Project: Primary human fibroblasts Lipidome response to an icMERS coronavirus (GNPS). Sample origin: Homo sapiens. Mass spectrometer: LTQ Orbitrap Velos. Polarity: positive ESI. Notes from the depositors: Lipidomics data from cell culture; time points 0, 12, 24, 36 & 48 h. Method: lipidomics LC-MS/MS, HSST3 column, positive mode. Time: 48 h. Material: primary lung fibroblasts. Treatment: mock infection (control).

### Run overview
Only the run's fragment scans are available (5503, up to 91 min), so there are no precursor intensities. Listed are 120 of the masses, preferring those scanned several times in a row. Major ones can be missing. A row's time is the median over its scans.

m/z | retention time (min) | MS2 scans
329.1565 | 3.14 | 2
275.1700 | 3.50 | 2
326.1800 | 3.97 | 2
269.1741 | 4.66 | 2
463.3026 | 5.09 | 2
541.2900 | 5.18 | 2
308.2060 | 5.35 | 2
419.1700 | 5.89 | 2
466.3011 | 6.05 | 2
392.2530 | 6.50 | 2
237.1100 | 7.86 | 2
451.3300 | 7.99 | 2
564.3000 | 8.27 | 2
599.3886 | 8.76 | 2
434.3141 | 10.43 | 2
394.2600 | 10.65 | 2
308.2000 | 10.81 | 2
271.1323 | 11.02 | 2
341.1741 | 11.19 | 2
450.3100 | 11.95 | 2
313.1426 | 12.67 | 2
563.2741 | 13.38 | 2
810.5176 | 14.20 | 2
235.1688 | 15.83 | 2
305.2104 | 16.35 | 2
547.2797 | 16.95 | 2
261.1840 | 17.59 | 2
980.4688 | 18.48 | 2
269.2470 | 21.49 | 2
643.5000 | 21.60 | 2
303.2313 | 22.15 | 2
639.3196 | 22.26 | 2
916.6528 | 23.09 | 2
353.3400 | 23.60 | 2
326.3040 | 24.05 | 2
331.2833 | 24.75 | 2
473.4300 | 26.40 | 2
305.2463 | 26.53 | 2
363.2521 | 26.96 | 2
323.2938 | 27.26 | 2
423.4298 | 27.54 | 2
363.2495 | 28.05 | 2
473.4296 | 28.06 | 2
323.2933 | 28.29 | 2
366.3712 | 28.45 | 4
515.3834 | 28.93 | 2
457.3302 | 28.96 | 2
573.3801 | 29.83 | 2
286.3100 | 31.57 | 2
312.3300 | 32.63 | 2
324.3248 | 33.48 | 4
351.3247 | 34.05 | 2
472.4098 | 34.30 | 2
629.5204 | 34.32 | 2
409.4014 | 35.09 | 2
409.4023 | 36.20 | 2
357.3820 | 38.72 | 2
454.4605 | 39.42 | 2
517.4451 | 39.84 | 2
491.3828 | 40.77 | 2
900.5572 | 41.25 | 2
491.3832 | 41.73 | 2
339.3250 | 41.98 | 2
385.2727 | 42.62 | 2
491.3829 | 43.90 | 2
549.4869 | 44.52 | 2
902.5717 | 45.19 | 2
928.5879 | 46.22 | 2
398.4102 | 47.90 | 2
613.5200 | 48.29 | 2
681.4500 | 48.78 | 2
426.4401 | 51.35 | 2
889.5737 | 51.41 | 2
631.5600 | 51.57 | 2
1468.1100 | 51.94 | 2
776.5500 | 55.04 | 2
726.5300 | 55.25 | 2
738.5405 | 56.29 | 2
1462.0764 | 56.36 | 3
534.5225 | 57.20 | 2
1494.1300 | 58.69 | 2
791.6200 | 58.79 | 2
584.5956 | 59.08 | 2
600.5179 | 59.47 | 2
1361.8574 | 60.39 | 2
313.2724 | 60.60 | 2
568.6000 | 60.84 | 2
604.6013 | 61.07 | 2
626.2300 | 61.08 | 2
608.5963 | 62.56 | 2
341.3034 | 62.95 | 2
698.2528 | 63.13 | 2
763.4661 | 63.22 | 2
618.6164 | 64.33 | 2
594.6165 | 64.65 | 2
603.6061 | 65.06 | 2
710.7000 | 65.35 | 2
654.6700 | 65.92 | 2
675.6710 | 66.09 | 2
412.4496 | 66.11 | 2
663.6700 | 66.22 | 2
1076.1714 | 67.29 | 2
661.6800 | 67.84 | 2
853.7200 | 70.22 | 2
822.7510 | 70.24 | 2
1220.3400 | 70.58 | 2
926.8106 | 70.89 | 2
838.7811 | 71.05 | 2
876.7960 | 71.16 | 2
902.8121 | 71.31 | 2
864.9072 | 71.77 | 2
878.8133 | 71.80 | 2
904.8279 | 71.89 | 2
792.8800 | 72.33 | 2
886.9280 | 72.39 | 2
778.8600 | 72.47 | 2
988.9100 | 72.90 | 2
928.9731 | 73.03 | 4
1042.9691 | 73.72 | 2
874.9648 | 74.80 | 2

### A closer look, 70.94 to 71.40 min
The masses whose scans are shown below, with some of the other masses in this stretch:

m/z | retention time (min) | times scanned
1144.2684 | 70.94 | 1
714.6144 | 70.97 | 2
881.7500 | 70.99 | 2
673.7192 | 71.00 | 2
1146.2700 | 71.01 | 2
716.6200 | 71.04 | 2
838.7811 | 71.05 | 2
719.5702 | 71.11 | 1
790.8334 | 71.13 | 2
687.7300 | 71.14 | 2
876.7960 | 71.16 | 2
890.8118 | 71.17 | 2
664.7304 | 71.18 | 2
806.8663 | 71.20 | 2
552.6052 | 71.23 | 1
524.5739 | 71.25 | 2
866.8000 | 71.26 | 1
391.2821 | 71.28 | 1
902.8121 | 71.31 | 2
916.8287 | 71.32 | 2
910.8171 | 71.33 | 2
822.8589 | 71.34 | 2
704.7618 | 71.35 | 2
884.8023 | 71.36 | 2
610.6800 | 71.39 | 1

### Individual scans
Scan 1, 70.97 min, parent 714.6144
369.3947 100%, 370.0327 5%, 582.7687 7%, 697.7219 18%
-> Ion formula probably C49H80NO2+. This scan alone may not settle the call. (p = 0.81)

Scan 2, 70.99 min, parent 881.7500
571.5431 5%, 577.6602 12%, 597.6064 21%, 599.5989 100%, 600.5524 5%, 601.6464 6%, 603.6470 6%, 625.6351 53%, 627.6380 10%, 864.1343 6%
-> C55H102NaO6+; most likely C55H102O6 as [M+Na]+. No structure assigned. (p = 0.90). Class: Glycerolipids. This scan alone may not settle the call.
Fragment ions:
m/z 599.5989 C38H79O4+
m/z 577.6602 C41H85+

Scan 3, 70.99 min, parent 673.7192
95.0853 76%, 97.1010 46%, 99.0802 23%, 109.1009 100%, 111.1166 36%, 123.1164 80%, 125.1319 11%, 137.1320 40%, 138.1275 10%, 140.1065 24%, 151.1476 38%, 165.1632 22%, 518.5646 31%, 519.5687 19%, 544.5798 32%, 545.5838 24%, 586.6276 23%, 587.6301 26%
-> By mass alone: 165.1632 C12H21+, 151.1476 C11H19+, 138.1275 C9H16N+, 137.1320 C10H17+, 125.1319 C9H17+, 123.1164 C9H15+, 111.1166 C8H15+, 109.1009 C8H13+, 97.1010 C7H13+, 95.0853 C7H11+.

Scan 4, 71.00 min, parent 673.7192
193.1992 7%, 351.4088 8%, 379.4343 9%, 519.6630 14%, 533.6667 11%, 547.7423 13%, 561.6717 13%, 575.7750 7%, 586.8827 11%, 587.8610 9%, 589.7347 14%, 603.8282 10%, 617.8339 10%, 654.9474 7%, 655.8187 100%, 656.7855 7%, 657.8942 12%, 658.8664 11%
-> Likely inorganic or metal-containing ion. (p = 0.65)

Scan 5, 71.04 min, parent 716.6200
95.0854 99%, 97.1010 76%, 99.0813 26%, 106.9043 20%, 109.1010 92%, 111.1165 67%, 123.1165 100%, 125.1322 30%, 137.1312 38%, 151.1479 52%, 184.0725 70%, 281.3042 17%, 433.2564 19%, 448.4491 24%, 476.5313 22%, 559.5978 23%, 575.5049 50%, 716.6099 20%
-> By mass alone: 151.1479 C11H19+, 137.1312 C10H17+, 125.1322 C9H17+, 123.1165 C9H15+, 111.1165 C8H15+, 109.1010 C8H13+, 97.1010 C7H13+, 95.0854 C7H11+. Ranked ion formulas (unconfirmed): C45H82NO5+, score 0.19.

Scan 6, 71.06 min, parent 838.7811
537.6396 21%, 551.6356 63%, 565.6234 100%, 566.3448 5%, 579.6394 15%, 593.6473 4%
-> Ion formula probably C52H104NO6+. This scan alone may not settle the call.

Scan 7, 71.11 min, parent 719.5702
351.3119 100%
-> Ion formula probably C49H76NaO2+. Another ion of the same compound would help confirm this. Some main peaks are unassigned, so the spectrum may be mixed.

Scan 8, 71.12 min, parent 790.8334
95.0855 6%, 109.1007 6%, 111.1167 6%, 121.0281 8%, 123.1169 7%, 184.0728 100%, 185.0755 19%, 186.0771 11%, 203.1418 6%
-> By mass alone: 123.1169 C9H15+, 111.1167 C8H15+, 109.1007 C8H13+, 95.0855 C7H11+.

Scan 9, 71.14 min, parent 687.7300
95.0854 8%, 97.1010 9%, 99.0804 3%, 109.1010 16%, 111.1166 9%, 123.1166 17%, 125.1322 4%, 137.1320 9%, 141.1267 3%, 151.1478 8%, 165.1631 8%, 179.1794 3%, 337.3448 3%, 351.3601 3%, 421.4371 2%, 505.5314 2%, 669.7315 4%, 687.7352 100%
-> By mass alone: 165.1631 C12H21+, 151.1478 C11H19+, 137.1320 C10H17+, 125.1322 C9H17+, 123.1166 C9H15+, 111.1166 C8H15+, 109.1010 C8H13+, 99.0804 C6H11O+, 97.1010 C7H13+, 95.0854 C7H11+.

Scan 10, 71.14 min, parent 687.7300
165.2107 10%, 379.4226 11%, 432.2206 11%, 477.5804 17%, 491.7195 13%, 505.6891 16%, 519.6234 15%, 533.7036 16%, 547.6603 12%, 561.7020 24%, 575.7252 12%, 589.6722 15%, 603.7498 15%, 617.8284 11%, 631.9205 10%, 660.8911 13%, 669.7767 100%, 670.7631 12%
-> Likely inorganic or metal-containing ion. (p = 0.65)

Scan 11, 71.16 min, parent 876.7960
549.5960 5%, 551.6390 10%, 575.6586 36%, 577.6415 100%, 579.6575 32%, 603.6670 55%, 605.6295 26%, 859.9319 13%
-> Ion formula C55H106NO6+; adduct and structure open. This scan alone may not settle the call.

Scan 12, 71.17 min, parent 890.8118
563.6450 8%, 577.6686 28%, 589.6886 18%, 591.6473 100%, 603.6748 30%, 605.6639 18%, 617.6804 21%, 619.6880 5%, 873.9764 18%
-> Ion formula probably C56H108NO6+. This scan alone may not settle the call.

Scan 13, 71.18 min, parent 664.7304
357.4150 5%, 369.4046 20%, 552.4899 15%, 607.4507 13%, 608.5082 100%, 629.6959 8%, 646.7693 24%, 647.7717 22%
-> Likely inorganic or metal-containing ion. (p = 0.80)

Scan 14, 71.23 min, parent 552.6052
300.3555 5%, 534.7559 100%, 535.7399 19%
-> Ion formula probably C37H78NO+. This scan alone may not settle the call.

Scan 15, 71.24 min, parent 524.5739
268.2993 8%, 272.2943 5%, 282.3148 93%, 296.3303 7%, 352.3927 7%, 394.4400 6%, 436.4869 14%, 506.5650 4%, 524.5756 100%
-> C35H74NO+; most likely C35H74NO as [M]+. No structure assigned. (p = 0.76). Class: Organonitrogen compounds.
Fragment ions:
m/z 524.5756 C35H74NO+ precursor
m/z 506.5650 C35H72N+
m/z 436.4869 C30H62N+
m/z 394.4400 C27H56N+
m/z 352.3927 C24H50N+
m/z 296.3303 C20H42N+
m/z 282.3148 C19H40N+
m/z 272.2943 C17H38NO+
m/z 268.2993 C18H38N+

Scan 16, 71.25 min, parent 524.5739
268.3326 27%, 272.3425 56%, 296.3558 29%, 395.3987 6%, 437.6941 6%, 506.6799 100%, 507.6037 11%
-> Ion formula C35H74NO+; adduct and structure open. This scan alone may not settle the call.

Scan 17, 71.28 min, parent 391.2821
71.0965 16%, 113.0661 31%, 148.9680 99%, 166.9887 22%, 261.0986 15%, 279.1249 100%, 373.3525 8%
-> Likely siloxane background ion. This scan alone may not settle the call. (p = 0.93)

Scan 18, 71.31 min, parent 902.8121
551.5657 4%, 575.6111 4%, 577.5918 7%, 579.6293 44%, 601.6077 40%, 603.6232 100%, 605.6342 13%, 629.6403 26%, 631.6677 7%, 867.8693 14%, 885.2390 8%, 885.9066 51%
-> Ion formula probably C57H108NO6+.

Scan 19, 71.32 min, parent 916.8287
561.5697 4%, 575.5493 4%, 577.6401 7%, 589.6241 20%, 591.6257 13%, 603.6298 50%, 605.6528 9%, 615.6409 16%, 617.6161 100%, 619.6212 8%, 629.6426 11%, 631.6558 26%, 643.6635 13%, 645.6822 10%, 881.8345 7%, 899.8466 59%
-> Ion formula probably C58H110NO6+.

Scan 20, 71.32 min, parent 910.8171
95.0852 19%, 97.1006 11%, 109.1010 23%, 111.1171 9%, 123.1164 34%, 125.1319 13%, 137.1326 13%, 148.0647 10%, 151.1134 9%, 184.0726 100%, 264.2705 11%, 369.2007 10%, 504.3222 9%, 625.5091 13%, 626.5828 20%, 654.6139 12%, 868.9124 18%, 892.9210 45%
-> By mass alone: 137.1326 C10H17+, 125.1319 C9H17+, 123.1164 C9H15+, 111.1171 C8H15+, 109.1010 C8H13+, 97.1006 C7H13+, 95.0852 C7H11+.

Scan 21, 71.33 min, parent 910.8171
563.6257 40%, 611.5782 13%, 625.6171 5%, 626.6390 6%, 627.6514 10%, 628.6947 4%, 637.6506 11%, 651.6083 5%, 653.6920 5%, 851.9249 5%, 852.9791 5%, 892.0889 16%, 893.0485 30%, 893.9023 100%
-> Ion formula probably C59H108NO5+. This scan alone may not settle the call.

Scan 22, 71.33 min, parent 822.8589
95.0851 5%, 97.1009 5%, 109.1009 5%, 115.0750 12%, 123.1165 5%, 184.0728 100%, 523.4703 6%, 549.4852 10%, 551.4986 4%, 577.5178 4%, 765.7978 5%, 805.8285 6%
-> By mass alone: 123.1165 C9H15+, 109.1009 C8H13+, 95.0851 C7H11+.

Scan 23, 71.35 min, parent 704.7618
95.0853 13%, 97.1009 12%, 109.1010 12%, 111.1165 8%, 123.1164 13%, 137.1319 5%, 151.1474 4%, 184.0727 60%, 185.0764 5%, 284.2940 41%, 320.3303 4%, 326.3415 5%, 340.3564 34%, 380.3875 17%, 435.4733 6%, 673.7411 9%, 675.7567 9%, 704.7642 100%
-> By mass alone: 151.1474 C11H19+, 137.1319 C10H17+, 123.1164 C9H15+, 111.1165 C8H15+, 109.1010 C8H13+, 97.1009 C7H13+, 95.0853 C7H11+.

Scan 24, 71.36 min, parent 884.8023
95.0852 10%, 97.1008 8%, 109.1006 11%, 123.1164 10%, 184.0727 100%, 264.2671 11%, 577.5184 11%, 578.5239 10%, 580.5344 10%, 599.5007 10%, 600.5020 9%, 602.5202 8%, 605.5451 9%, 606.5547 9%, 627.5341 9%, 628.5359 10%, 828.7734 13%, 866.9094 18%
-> By mass alone: 123.1164 C9H15+, 109.1006 C8H13+, 97.1008 C7H13+, 95.0852 C7H11+.

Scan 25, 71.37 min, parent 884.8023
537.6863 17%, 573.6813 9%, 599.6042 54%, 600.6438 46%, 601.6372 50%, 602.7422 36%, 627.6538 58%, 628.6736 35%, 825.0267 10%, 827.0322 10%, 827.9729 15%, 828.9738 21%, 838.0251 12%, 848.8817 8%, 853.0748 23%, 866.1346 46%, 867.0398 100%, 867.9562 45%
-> Ion formula probably C57H106NO5+. This scan alone may not settle the call.

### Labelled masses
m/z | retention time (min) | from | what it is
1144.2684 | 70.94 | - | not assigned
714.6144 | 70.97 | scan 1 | tentatively C49H80NO2+
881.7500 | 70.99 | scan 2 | probably C55H102O6 [M+Na]+
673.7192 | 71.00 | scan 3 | not assigned
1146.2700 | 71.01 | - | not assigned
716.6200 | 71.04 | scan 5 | not assigned
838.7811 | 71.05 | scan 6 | tentatively C52H104NO6+
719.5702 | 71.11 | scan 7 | tentatively C49H76NaO2+ (the spectrum may be mixed)
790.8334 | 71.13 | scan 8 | not assigned
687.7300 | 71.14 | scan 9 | not assigned
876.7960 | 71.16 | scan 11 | probably C55H106NO6+
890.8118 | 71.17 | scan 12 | tentatively C56H108NO6+
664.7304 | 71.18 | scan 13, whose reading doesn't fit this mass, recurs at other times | not assigned (perhaps background, or a peak's tail)
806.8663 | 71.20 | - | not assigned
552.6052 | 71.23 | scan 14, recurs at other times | tentatively C37H78NO+ (perhaps background, or a peak's tail)
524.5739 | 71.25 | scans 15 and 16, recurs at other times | probably C35H74NO [M]+ (perhaps background, or a peak's tail)
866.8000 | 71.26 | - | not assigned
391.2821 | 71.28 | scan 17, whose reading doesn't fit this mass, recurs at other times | not assigned (perhaps background, or a peak's tail)
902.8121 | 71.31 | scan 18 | tentatively C57H108NO6+
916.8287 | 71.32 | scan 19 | tentatively C58H110NO6+
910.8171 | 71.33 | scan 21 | tentatively C59H108NO5+
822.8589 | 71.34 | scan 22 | not assigned
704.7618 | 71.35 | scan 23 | not assigned
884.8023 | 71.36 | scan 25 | tentatively C57H106NO5+
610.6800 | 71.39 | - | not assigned